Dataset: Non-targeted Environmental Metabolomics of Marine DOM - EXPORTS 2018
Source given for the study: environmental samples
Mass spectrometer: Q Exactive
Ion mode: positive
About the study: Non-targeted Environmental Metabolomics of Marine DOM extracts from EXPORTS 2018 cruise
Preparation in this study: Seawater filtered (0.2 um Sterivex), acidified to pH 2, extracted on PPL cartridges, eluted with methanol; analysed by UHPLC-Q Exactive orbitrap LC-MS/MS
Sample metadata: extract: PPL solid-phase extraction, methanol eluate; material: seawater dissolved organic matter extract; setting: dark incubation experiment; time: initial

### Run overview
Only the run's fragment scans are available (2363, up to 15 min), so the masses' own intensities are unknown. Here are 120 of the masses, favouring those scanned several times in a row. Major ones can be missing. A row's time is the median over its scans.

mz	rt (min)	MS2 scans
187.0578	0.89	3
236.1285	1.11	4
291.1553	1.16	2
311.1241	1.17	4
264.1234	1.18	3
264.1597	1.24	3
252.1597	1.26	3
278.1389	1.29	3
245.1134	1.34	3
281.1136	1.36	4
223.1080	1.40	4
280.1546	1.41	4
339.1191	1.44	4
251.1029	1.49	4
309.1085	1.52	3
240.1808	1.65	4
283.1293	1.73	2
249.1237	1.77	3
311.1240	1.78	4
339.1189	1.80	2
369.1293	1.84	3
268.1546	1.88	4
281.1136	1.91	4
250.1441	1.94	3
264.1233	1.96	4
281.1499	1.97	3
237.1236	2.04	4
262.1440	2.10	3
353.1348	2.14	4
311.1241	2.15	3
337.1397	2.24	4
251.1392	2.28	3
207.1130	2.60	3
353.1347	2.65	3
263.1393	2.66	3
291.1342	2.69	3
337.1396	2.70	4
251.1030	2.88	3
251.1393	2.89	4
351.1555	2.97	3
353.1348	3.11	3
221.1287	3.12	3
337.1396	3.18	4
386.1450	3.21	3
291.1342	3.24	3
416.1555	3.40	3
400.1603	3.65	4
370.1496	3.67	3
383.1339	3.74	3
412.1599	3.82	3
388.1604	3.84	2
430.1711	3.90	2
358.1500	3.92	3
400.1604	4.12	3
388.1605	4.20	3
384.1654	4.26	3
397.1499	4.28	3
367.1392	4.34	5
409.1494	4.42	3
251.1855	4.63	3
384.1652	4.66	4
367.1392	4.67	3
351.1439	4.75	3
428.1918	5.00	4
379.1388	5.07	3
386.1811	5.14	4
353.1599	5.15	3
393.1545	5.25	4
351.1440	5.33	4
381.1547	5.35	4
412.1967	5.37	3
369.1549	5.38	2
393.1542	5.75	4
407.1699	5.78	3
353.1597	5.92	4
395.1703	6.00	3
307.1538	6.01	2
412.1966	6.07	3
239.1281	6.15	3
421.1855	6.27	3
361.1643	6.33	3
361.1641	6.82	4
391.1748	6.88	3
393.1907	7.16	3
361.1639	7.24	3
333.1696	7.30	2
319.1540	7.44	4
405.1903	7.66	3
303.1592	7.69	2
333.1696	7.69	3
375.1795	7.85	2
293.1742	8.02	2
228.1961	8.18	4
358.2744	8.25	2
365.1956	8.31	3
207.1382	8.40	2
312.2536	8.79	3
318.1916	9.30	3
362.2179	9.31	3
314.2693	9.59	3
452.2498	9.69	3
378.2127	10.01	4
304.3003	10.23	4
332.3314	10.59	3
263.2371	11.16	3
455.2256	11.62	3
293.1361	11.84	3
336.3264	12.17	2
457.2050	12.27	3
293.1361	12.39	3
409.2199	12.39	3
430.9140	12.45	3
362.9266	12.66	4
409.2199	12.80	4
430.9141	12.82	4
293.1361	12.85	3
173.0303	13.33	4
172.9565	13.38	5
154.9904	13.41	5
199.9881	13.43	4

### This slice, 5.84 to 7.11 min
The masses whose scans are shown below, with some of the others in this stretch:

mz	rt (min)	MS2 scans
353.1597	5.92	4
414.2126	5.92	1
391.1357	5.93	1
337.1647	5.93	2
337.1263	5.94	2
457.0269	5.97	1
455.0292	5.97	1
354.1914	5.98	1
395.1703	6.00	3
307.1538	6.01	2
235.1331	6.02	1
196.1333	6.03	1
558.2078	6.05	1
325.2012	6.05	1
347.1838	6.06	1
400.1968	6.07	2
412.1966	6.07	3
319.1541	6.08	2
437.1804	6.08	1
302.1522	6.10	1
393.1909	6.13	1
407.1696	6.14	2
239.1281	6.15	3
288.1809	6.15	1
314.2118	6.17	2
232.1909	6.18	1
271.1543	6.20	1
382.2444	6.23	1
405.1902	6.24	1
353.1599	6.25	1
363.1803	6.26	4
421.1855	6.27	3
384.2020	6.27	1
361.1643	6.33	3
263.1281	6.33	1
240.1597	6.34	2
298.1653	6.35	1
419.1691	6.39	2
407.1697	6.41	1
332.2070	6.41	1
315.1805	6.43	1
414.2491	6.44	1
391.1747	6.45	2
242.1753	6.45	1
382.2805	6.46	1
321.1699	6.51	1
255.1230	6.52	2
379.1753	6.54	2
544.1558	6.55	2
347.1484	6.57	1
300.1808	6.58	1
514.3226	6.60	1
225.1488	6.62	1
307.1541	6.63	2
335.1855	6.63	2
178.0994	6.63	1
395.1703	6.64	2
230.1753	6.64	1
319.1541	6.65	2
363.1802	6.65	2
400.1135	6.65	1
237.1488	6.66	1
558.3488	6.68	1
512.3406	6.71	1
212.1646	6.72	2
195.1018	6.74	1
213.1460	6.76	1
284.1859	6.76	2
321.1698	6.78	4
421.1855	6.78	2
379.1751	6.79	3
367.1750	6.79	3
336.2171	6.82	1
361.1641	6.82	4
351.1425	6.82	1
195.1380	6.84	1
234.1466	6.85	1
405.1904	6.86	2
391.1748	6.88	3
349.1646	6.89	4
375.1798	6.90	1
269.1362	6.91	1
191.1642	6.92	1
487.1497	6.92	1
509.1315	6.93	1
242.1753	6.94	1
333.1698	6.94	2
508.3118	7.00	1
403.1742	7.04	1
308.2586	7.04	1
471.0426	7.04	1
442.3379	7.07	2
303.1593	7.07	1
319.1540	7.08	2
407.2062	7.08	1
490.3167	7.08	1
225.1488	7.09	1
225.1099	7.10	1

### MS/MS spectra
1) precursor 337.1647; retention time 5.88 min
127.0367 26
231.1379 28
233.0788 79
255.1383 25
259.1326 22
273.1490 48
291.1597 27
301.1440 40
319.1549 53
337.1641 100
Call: C18H25O6+; most likely C18H24O6 as [M+H]+. No structure assigned.
Peak assignments:
m/z 231.1379 C15H19O2+ (C3H6O4 lost)
m/z 255.1383 C17H19O2+
m/z 259.1326 C16H19O3+ (C2H6O3 lost)
m/z 273.1490 C17H21O3+ (CH2O2 + H2O lost)
m/z 291.1597 C17H23O4+ (CH2O2 lost)
m/z 301.1440 C18H21O4+ (2 H2O lost)
m/z 319.1549 C18H23O5+ (H2O lost)
m/z 337.1641 C18H25O6+ precursor

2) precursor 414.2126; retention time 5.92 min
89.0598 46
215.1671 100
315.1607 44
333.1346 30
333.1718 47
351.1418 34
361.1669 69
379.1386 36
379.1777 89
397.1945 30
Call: The ion is C20H32NO8+. This scan alone may not settle the call.

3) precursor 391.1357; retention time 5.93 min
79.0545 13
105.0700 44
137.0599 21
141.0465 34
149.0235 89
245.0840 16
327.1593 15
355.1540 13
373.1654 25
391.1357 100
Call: Low-mass fragments fit 137.0599 C8H9O2+, 105.0700 C8H9+, 79.0545 C6H7+. No confident formula. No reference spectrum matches.

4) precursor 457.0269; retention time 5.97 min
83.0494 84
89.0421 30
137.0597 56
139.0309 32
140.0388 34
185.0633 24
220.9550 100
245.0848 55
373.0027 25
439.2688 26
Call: Low-mass fragments fit 137.0597 C8H9O2+, 83.0494 C5H7O+. No confident formula. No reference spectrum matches.

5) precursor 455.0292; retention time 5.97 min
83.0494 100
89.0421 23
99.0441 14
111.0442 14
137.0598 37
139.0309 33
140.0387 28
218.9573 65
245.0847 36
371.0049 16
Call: Low-mass fragments fit 137.0598 C8H9O2+, 111.0442 C6H7O2+, 99.0441 C5H7O2+, 83.0494 C5H7O+. No confident formula. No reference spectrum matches.

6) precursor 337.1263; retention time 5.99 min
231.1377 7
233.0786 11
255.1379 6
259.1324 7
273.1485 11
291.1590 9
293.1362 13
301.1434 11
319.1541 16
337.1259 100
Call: Likely calcium adduct ion: CaC15H25N2O2S+.

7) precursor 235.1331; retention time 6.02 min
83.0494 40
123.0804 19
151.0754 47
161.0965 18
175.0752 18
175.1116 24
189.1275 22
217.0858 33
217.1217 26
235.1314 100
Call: Neutral losses: H2O to 217.1217, CH2O2 to 189.1275, C2H4O2 to 175.1116. Low-mass fragments fit 151.0754 C9H11O2+, 83.0494 C5H7O+. No confident formula. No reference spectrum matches.

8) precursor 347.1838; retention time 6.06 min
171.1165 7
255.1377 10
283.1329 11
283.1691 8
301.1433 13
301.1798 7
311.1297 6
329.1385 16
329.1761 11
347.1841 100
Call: Best ion formula, uncertain: C18H28NaO5+. The call may need more than this one scan.
Peak assignments:
m/z 171.1165 C13H15+
m/z 255.1377 C17H19O2+
m/z 347.1841 C18H28NaO5+ precursor

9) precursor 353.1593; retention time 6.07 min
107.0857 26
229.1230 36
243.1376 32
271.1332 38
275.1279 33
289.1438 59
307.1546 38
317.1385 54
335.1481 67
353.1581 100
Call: Best ion formula, uncertain: C18H25O7+.
Peak assignments:
m/z 107.0857 C8H11+
m/z 229.1230 C15H17O2+ (C3H8O5 lost)
m/z 243.1376 C16H19O2+ (C2H6O5 lost)
m/z 271.1332 C17H19O3+
m/z 275.1279 C16H19O4+ (C2H6O3 lost)
m/z 289.1438 C17H21O4+ (CH2O2 + H2O lost)
m/z 307.1546 C17H23O5+ (CH2O2 lost)
m/z 317.1385 C18H21O5+ (2 H2O lost)
m/z 353.1581 C18H25O7+ precursor

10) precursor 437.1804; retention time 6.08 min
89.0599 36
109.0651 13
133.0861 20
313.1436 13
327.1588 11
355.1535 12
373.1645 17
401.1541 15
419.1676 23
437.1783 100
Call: Neutral losses: CH2O2 + H2O to 373.1645. Low-mass fragments fit 133.0861 C6H13O3+, 109.0651 C7H9O+, 89.0599 C4H9O2+. Commonly read as 133.0861 (polyethylene glycol unit), 89.0599 (polyethylene glycol unit), though other structures fit. No confident formula. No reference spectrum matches.

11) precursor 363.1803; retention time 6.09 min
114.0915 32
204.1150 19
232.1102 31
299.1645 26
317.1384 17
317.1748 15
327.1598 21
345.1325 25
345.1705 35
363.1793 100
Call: C20H27O6+; most likely C20H26O6 as [M+H]+. No structure assigned.
Peak assignments:
m/z 204.1150 C13H16O2+•
m/z 232.1102 C14H16O3+•
m/z 299.1645 C19H23O3+ (CH2O2 + H2O lost)
m/z 317.1384 C18H21O5+ (C2H6O lost)
m/z 317.1748 C19H25O4+ (CH2O2 lost)
m/z 327.1598 C20H23O4+ (2 H2O lost)
m/z 345.1705 C20H25O5+ (H2O lost)
m/z 363.1793 C20H27O6+ precursor

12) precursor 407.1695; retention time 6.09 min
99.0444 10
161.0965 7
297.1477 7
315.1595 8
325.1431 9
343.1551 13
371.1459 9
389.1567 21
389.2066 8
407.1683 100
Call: Best ion formula, uncertain: C21H27O8+. This scan alone may not settle the call.
Peak assignments:
m/z 99.0444 C5H7O2+
m/z 161.0965 C11H13O+
m/z 315.1595 C19H23O4+ (C2H4O4 lost)
m/z 325.1431 C20H21O4+
m/z 343.1551 C20H23O5+ (CH2O2 + H2O lost)
m/z 407.1683 C21H27O8+ precursor

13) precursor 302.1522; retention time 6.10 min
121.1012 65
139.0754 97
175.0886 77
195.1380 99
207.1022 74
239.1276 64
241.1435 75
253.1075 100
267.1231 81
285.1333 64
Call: Low-mass fragments fit 139.0754 C8H11O2+, 121.1012 C9H13+. No confident formula. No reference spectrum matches.

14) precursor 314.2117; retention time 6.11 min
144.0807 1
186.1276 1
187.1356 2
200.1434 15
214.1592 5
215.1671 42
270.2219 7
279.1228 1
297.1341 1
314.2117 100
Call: The ion is C20H28NO2+. This scan alone may not settle the call.
Peak assignments:
m/z 200.1434 C14H18N+ (C6H10O2 lost)
m/z 214.1592 C15H20N+ (C5H8O2 lost)
m/z 215.1671 C15H21N+•
m/z 270.2219 C19H28N+ (CO2 lost)
m/z 314.2117 C20H28NO2+ precursor

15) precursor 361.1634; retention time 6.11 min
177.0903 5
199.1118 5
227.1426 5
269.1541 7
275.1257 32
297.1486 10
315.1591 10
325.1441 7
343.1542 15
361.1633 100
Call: Best ion formula, uncertain: C18H26NaO6+. This scan alone may not settle the call.
Peak assignments:
m/z 177.0903 C11H13O2+ (C7H13NaO4 lost)
m/z 199.1118 C14H15O+
m/z 227.1426 C16H19O+
m/z 269.1541 C18H21O2+
m/z 275.1257 C14H20NaO4+ (C4H6O2 lost)
m/z 361.1633 C18H26NaO6+ precursor

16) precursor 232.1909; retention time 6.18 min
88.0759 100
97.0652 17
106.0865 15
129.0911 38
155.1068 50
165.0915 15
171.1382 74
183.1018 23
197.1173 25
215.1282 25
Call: C12H26NO3+; most likely C12H25NO3 as [M+H]+. No structure assigned. Likely class: Fatty Acyls.
Possible structures for C12H25NO3 [M+H]+ (probability):
N,N-bis(2-hydroxyethyl)octanamide, CCCCCCCC(=O)N(CCO)CCO 42%
something else 58%
Peak assignments:
m/z 88.0759 C4H10NO+ (C8H16O2 lost)
m/z 97.0652 C6H9O+
m/z 106.0865 C4H12NO2+ (C8H14O lost)
m/z 129.0911 C7H13O2+ (C5H13NO lost)
m/z 155.1068 C9H15O2+
m/z 171.1382 C10H19O2+ (C2H7NO lost)

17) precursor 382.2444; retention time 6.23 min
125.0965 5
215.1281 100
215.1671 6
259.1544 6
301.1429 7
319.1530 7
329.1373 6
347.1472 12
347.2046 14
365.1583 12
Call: C17H36NO8+; most likely C17H32O8 as [M+NH4]+. No structure assigned. Some main peaks are unassigned, so the spectrum may be mixed.

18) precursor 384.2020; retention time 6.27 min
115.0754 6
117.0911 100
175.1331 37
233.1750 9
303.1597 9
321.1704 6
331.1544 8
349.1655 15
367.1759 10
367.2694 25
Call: C19H30NO7+; most likely C19H26O7 as [M+NH4]+. No structure assigned.
Peak assignments:
m/z 115.0754 C6H11O2+
m/z 117.0911 C6H13O2+
m/z 175.1331 C9H19O3+
m/z 233.1750 C12H25O4+ (C7H5NO3 lost)
m/z 303.1597 C18H23O4+
m/z 321.1704 C18H25O5+ (CH5NO2 lost)
m/z 331.1544 C19H23O5+ (2 H2O + NH3 lost)
m/z 349.1655 C19H25O6+ (H2O + NH3 lost)
m/z 367.1759 C19H27O7+ (NH3 lost)

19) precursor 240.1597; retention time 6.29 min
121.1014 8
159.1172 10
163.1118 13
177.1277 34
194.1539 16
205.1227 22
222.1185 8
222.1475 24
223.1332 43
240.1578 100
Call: Neutral losses: NH3 to 223.1332, H2O + NH3 to 205.1227, CH2O2 to 194.1539. Low-mass fragments fit 163.1118 C11H15O+, 121.1014 C9H13+. No confident formula. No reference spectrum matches.

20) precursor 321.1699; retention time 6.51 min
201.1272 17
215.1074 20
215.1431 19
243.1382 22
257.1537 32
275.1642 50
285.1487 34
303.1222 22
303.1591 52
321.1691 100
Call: C18H25O5+; most likely C18H24O5 as [M+H]+. No structure assigned.
Peak assignments:
m/z 201.1272 C14H17O+ (C4H8O4 lost)
m/z 215.1074 C14H15O2+ (C4H10O3 lost)
m/z 215.1431 C15H19O+ (C3H6O4 lost)
m/z 243.1382 C16H19O2+ (C2H6O3 lost)
m/z 257.1537 C17H21O2+ (CH2O2 + H2O lost)
m/z 275.1642 C17H23O3+ (CH2O2 lost)
m/z 285.1487 C18H21O3+ (2 H2O lost)
m/z 303.1591 C18H23O4+ (H2O lost)
m/z 321.1691 C18H25O5+ precursor

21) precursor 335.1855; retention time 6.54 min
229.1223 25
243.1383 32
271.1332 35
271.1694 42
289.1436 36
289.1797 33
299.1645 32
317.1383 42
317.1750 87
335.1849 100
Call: The ion is C19H27O5+.
Peak assignments:
m/z 229.1223 C15H17O2+ (C4H10O3 lost)
m/z 243.1383 C16H19O2+ (C3H8O3 lost)
m/z 271.1332 C17H19O3+
m/z 271.1694 C18H23O2+ (CH2O2 + H2O lost)
m/z 289.1436 C17H21O4+ (C2H6O lost)
m/z 289.1797 C18H25O3+ (CH2O2 lost)
m/z 299.1645 C19H23O3+ (2 H2O lost)
m/z 317.1750 C19H25O4+ (H2O lost)
m/z 335.1849 C19H27O5+ precursor

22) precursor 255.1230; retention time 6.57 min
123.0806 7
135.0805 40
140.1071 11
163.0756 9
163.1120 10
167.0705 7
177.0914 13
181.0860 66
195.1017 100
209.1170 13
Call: C13H19O5+; most likely C13H18O5 as [M+H]+. No structure assigned.
Peak assignments:
m/z 135.0805 C9H11O+ (C4H8O4 lost)
m/z 163.0756 C10H11O2+ (C3H8O3 lost)
m/z 163.1120 C11H15O+ (C2H4O4 lost)
m/z 167.0705 C9H11O3+ (C4H8O2 lost)
m/z 177.0914 C11H13O2+ (C2H6O3 lost)
m/z 181.0860 C10H13O3+ (C3H6O2 lost)
m/z 195.1017 C11H15O3+ (C2H4O2 lost)
m/z 209.1170 C12H17O3+ (CH2O2 lost)

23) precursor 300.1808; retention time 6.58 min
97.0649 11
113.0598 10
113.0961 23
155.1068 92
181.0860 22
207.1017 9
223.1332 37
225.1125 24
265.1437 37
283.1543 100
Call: C15H26NO5+; most likely C15H22O5 as [M+NH4]+. No structure assigned.
Peak assignments:
m/z 97.0649 C6H9O+
m/z 113.0598 C6H9O2+ (C9H17NO3 lost)
m/z 113.0961 C7H13O+ (C8H13NO4 lost)
m/z 155.1068 C9H15O2+ (C6H11NO3 lost)
m/z 181.0860 C10H13O3+ (C5H13NO2 lost)
m/z 207.1017 C12H15O3+
m/z 223.1332 C13H19O3+ (C2H7NO2 lost)
m/z 225.1125 C12H17O4+ (C3H9NO lost)
m/z 265.1437 C15H21O4+ (H2O + NH3 lost)
m/z 283.1543 C15H23O5+ (NH3 lost)

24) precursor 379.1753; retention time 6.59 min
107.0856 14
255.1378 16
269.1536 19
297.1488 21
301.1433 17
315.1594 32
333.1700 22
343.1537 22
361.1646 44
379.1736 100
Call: C20H27O7+; most likely C20H26O7 as [M+H]+. No structure assigned.
Peak assignments:
m/z 107.0856 C8H11+
m/z 255.1378 C17H19O2+ (C3H8O5 lost)
m/z 269.1536 C18H21O2+ (C2H6O5 lost)
m/z 297.1488 C19H21O3+
m/z 301.1433 C18H21O4+ (C2H6O3 lost)
m/z 315.1594 C19H23O4+ (CH2O2 + H2O lost)
m/z 333.1700 C19H25O5+ (CH2O2 lost)
m/z 343.1537 C20H23O5+ (2 H2O lost)
m/z 361.1646 C20H25O6+ (H2O lost)
m/z 379.1736 C20H27O7+ precursor

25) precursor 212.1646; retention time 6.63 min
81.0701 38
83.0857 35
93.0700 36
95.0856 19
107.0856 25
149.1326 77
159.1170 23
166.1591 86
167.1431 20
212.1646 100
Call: The ion is C12H22NO2+.
Peak assignments:
m/z 81.0701 C6H9+ (C6H13NO2 lost)
m/z 83.0857 C6H11+ (C6H11NO2 lost)
m/z 93.0700 C7H9+ (C5H13NO2 lost)
m/z 95.0856 C7H11+ (C5H11NO2 lost)
m/z 107.0856 C8H11+ (C4H11NO2 lost)
m/z 149.1326 C11H17+ (CH5NO2 lost)
m/z 159.1170 C12H15+ (2 H2O + NH3 lost)
m/z 166.1591 C11H20N+ (CH2O2 lost)
m/z 167.1431 C11H19O+ (CH3NO lost)
m/z 212.1646 C12H22NO2+ precursor

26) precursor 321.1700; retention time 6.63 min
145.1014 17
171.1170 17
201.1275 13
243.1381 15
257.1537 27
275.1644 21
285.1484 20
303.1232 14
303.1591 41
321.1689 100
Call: The ion is C18H25O5+.
Peak assignments:
m/z 145.1014 C11H13+ (C7H12O5 lost)
m/z 171.1170 C13H15+ (C5H10O5 lost)
m/z 201.1275 C14H17O+ (C4H8O4 lost)
m/z 243.1381 C16H19O2+ (C2H6O3 lost)
m/z 257.1537 C17H21O2+ (CH2O2 + H2O lost)
m/z 275.1644 C17H23O3+ (CH2O2 lost)
m/z 285.1484 C18H21O3+ (2 H2O lost)
m/z 303.1591 C18H23O4+ (H2O lost)
m/z 321.1689 C18H25O5+ precursor

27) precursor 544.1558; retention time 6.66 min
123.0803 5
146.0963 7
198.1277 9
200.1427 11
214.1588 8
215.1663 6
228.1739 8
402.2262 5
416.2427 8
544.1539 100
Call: Level 4: C24H20F3N7O5 | [M+H]+.
Peak assignments:
m/z 146.0963 C10H12N+
m/z 544.1539 C24H21F3N7O5+ precursor

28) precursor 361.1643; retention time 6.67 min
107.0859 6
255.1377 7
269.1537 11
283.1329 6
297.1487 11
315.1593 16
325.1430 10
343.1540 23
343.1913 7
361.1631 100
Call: The ion is C20H25O6+.
Peak assignments:
m/z 107.0859 C8H11+
m/z 255.1377 C17H19O2+ (C3H6O4 lost)
m/z 269.1537 C18H21O2+ (C2H4O4 lost)
m/z 283.1329 C18H19O3+ (C2H6O3 lost)
m/z 297.1487 C19H21O3+ (CH2O2 + H2O lost)
m/z 315.1593 C19H23O4+ (CH2O2 lost)
m/z 325.1430 C20H21O4+ (2 H2O lost)
m/z 343.1540 C20H23O5+ (H2O lost)
m/z 361.1631 C20H25O6+ precursor

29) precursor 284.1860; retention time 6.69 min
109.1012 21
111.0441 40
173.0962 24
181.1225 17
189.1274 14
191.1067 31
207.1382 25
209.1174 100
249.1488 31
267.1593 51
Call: C15H26NO4+; most likely C15H22O4 as [M+NH4]+. No structure assigned.
Peak assignments:
m/z 109.1012 C8H13+ (C7H13NO4 lost)
m/z 111.0441 C6H7O2+ (C9H19NO2 lost)
m/z 173.0962 C12H13O+
m/z 181.1225 C11H17O2+ (C4H9NO2 lost)
m/z 189.1274 C13H17O+
m/z 191.1067 C12H15O2+
m/z 207.1382 C13H19O2+ (C2H7NO2 lost)
m/z 209.1174 C12H17O3+ (C3H9NO lost)
m/z 249.1488 C15H21O3+ (H2O + NH3 lost)
m/z 267.1593 C15H23O4+ (NH3 lost)

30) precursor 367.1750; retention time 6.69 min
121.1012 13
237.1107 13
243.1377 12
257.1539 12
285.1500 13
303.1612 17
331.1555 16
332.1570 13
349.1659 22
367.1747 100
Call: C19H27O7+; most likely C19H26O7 as [M+H]+. No structure assigned.
Peak assignments:
m/z 121.1012 C9H13+
m/z 243.1377 C16H19O2+ (C3H8O5 lost)
m/z 257.1539 C17H21O2+ (C2H6O5 lost)
m/z 349.1659 C19H25O6+ (H2O lost)
m/z 367.1747 C19H27O7+ precursor

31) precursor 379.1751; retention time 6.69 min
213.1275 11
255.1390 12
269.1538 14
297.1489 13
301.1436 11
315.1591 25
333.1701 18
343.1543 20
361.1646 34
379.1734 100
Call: C20H27O7+; most likely C20H26O7 as [M+H]+. No structure assigned.
Peak assignments:
m/z 213.1275 C15H17O+ (C5H10O6 lost)
m/z 255.1390 C17H19O2+ (C3H8O5 lost)
m/z 269.1538 C18H21O2+ (C2H6O5 lost)
m/z 297.1489 C19H21O3+
m/z 301.1436 C18H21O4+ (C2H6O3 lost)
m/z 315.1591 C19H23O4+ (CH2O2 + H2O lost)
m/z 333.1701 C19H25O5+ (CH2O2 lost)
m/z 343.1543 C20H23O5+ (2 H2O lost)
m/z 361.1646 C20H25O6+ (H2O lost)
m/z 379.1734 C20H27O7+ precursor

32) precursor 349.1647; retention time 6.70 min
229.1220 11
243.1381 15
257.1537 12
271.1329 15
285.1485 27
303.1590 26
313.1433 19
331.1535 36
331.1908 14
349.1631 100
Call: The ion is C19H25O6+.
Peak assignments:
m/z 229.1220 C15H17O2+ (C4H8O4 lost)
m/z 243.1381 C16H19O2+ (C3H6O4 lost)
m/z 257.1537 C17H21O2+ (C2H4O4 lost)
m/z 271.1329 C17H19O3+ (C2H6O3 lost)
m/z 285.1485 C18H21O3+ (CH2O2 + H2O lost)
m/z 303.1590 C18H23O4+ (CH2O2 lost)
m/z 313.1433 C19H21O4+ (2 H2O lost)
m/z 331.1535 C19H23O5+ (H2O lost)
m/z 349.1631 C19H25O6+ precursor

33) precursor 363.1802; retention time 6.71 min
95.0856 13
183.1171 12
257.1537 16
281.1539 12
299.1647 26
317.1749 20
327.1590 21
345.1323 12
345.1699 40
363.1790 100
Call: C20H27O6+; most likely C20H26O6 as [M+H]+. No structure assigned.
Peak assignments:
m/z 95.0856 C7H11+
m/z 183.1171 C14H15+ (C6H12O6 lost)
m/z 257.1537 C17H21O2+ (C3H6O4 lost)
m/z 281.1539 C19H21O2+
m/z 299.1647 C19H23O3+ (CH2O2 + H2O lost)
m/z 317.1749 C19H25O4+ (CH2O2 lost)
m/z 327.1590 C20H23O4+ (2 H2O lost)
m/z 345.1699 C20H25O5+ (H2O lost)
m/z 363.1790 C20H27O6+ precursor

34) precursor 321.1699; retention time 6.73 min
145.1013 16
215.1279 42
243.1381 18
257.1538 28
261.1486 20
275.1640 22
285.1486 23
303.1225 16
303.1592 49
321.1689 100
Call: The ion is C18H25O5+.
Peak assignments:
m/z 145.1013 C11H13+ (C7H12O5 lost)
m/z 215.1279 C11H19O4+ (C7H6O lost)
m/z 243.1381 C16H19O2+ (C2H6O3 lost)
m/z 257.1538 C17H21O2+ (CH2O2 + H2O lost)
m/z 261.1486 C16H21O3+ (C2H4O2 lost)
m/z 275.1640 C17H23O3+ (CH2O2 lost)
m/z 285.1486 C18H21O3+ (2 H2O lost)
m/z 303.1592 C18H23O4+ (H2O lost)
m/z 321.1689 C18H25O5+ precursor

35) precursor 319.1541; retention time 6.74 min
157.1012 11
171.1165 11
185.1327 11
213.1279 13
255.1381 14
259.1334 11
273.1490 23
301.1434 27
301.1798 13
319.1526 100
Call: The ion is C18H23O5+.
Peak assignments:
m/z 157.1012 C12H13+ (C6H10O5 lost)
m/z 171.1165 C13H15+ (C5H8O5 lost)
m/z 185.1327 C14H17+ (C4H6O5 lost)
m/z 213.1279 C15H17O+ (C3H6O4 lost)
m/z 255.1381 C17H19O2+ (CH2O2 + H2O lost)
m/z 259.1334 C16H19O3+ (C2H4O2 lost)
m/z 273.1490 C17H21O3+ (CH2O2 lost)
m/z 301.1434 C18H21O4+ (H2O lost)
m/z 319.1526 C18H23O5+ precursor

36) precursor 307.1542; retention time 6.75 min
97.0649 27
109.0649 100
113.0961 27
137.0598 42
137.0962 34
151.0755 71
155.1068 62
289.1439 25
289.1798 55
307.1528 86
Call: The ion is C17H23O5+.
Peak assignments:
m/z 97.0649 C6H9O+
m/z 109.0649 C7H9O+ (C10H14O4 lost)
m/z 113.0961 C7H13O+ (C10H10O4 lost)
m/z 137.0598 C8H9O2+ (C9H14O3 lost)
m/z 137.0962 C9H13O+ (C8H10O4 lost)
m/z 151.0755 C9H11O2+ (C8H12O3 lost)
m/z 155.1068 C9H15O2+ (C8H8O3 lost)
m/z 289.1439 C17H21O4+ (H2O lost)
m/z 307.1528 C17H23O5+ precursor

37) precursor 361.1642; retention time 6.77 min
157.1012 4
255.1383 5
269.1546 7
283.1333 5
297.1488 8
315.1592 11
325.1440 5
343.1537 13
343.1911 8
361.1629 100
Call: The ion is C20H25O6+.
Peak assignments:
m/z 157.1012 C12H13+
m/z 255.1383 C17H19O2+ (C3H6O4 lost)
m/z 269.1546 C18H21O2+ (C2H4O4 lost)
m/z 283.1333 C18H19O3+ (C2H6O3 lost)
m/z 297.1488 C19H21O3+ (CH2O2 + H2O lost)
m/z 315.1592 C19H23O4+ (CH2O2 lost)
m/z 325.1440 C20H21O4+ (2 H2O lost)
m/z 343.1537 C20H23O5+ (H2O lost)
m/z 361.1629 C20H25O6+ precursor

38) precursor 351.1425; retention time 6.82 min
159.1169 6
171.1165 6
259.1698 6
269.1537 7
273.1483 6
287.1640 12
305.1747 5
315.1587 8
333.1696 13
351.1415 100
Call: Likely calcium adduct ion: CaC16H27N2O2S+.

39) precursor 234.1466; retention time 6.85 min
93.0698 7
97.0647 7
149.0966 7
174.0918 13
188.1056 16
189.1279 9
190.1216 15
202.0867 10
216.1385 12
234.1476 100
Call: The ion is C12H21NNaO2+. This ion alone may not settle the call.

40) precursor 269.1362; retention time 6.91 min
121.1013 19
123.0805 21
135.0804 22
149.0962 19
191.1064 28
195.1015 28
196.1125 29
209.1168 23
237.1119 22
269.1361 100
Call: The ion is C12H22NaO5+. This ion alone may not settle the call.
Peak assignments:
m/z 121.1013 C9H13+
m/z 135.0804 C9H11O+
m/z 149.0962 C10H13O+
m/z 191.1064 C12H15O2+
m/z 195.1015 C11H15O3+
m/z 209.1168 C12H17O3+
m/z 269.1361 C12H22NaO5+ precursor

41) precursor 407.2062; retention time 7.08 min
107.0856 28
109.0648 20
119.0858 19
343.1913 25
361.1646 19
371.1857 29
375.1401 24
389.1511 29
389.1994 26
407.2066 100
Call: Best ion formula, uncertain: C22H31O7+.
Peak assignments:
m/z 107.0856 C8H11+
m/z 109.0648 C7H9O+
m/z 119.0858 C9H11+
m/z 343.1913 C21H27O4+ (CH2O2 + H2O lost)
m/z 361.1646 C20H25O6+ (C2H6O lost)
m/z 371.1857 C22H27O5+ (2 H2O lost)
m/z 407.2066 C22H31O7+ precursor

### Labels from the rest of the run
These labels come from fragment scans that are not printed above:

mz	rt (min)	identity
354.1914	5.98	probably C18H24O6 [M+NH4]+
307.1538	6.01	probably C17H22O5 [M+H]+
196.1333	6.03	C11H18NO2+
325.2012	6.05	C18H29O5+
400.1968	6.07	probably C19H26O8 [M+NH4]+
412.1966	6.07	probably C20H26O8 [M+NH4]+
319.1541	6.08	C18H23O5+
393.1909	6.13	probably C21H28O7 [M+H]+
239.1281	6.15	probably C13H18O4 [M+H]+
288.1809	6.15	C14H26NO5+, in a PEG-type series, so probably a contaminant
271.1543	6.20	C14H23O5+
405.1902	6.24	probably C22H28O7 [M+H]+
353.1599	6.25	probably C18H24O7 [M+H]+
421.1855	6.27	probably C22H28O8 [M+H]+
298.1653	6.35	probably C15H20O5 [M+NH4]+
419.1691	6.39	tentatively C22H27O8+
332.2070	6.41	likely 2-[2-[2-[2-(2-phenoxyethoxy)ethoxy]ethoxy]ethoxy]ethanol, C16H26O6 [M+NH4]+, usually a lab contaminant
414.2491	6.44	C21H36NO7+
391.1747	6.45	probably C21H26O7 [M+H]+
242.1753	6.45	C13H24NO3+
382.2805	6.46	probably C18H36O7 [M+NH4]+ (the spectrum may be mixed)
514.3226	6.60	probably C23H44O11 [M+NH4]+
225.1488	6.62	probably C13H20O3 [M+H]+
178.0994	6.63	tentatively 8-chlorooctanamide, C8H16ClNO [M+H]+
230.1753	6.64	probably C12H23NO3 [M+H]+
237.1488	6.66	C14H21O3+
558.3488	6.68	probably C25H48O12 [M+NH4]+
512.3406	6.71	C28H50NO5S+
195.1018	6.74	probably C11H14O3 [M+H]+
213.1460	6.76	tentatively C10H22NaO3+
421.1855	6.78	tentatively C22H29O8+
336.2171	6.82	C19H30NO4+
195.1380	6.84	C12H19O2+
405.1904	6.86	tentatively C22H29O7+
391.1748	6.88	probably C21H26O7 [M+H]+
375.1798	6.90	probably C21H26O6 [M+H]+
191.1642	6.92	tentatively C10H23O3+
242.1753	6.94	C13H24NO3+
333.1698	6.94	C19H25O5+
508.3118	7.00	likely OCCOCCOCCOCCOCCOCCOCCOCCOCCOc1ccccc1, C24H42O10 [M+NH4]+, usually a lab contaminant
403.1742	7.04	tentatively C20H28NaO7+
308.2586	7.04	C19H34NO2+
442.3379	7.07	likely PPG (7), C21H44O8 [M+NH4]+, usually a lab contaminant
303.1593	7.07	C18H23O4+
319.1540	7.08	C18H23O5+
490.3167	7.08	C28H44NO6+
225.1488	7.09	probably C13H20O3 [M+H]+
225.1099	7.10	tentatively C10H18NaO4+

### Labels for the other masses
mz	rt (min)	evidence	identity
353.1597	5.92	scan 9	tentatively C18H25O7+
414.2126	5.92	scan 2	probably C20H32NO8+
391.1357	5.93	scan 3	unassigned
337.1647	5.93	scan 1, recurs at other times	probably C18H24O6 [M+H]+ (perhaps background, or a peak's tail)
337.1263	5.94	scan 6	probably a calcium adduct ion
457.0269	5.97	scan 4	unassigned
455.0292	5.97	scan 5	unassigned
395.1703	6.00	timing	probably [M+H]+ of the molecule that gives 412.1966 (C20H26O8)
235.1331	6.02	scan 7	unassigned
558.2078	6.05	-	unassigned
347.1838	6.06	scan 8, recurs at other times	tentatively C18H28NaO5+ (perhaps background, or a peak's tail)
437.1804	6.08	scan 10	unassigned
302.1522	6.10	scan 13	unassigned
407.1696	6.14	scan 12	tentatively C21H27O8+
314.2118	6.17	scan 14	probably C20H28NO2+
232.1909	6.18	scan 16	probably C12H25NO3 [M+H]+
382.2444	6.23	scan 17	probably C17H32O8 [M+NH4]+ (the spectrum may be mixed)
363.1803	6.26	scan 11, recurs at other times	probably C20H26O6 [M+H]+ (perhaps background, or a peak's tail)
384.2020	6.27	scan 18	probably C19H26O7 [M+NH4]+
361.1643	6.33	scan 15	tentatively C18H26NaO6+
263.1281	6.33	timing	probably [M+H-H2O]+ of the molecule that gives 298.1653 (C15H20O5)
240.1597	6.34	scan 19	unassigned
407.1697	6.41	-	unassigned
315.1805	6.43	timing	probably [M+H]+ of the molecule that gives 332.2070 (C16H26O6), usually a lab contaminant
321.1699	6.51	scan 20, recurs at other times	probably C18H24O5 [M+H]+ (perhaps background, or a peak's tail)
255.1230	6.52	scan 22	probably C13H18O5 [M+H]+
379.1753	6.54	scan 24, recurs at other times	probably C20H26O7 [M+H]+ (perhaps background, or a peak's tail)
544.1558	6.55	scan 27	probably C24H20F3N7O5 [M+H]+
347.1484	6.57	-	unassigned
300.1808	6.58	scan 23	probably C15H22O5 [M+NH4]+
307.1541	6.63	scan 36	C17H23O5+
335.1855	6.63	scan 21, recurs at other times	C19H27O5+ (perhaps background, or a peak's tail)
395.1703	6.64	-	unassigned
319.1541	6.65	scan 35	C18H23O5+
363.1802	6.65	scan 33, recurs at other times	probably C20H26O6 [M+H]+ (perhaps background, or a peak's tail)
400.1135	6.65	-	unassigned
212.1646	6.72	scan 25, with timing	probably [M+H-H2O]+ of the molecule that gives 230.1753 (C12H23NO3)
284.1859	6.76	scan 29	probably C15H22O4 [M+NH4]+
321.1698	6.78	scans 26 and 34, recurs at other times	C18H25O5+ (perhaps background, or a peak's tail)
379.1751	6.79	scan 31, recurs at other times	probably C20H26O7 [M+H]+ (perhaps background, or a peak's tail)
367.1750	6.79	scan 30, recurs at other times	probably C19H26O7 [M+H]+ (perhaps background, or a peak's tail)
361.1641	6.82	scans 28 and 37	C20H25O6+
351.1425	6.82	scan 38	probably a calcium adduct ion
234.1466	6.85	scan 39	probably C12H21NNaO2+
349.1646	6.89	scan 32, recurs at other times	C19H25O6+ (perhaps background, or a peak's tail)
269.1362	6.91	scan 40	probably C12H22NaO5+
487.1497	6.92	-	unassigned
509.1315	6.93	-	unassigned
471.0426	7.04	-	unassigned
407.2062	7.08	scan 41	tentatively C22H31O7+

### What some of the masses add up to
- At 6.07 min, 2 masses probably come from one molecule, C20H26O8: 412.1966 [M+NH4]+ and 395.1703 [M+H]+.
- At 6.35 min, 2 masses probably come from one molecule, C15H20O5: 298.1653 [M+NH4]+ and 263.1281 [M+H-H2O]+.
- At 6.41 min, 2 masses probably come from one molecule, likely 2-[2-[2-[2-(2-phenoxyethoxy)ethoxy]ethoxy]ethoxy]ethanol (C16H26O6), usually a lab contaminant: 332.2070 [M+NH4]+ and 315.1805 [M+H]+.
- At 6.64 min, 2 masses probably come from one molecule, C12H23NO3: 230.1753 [M+H]+ and 212.1646 [M+H-H2O]+.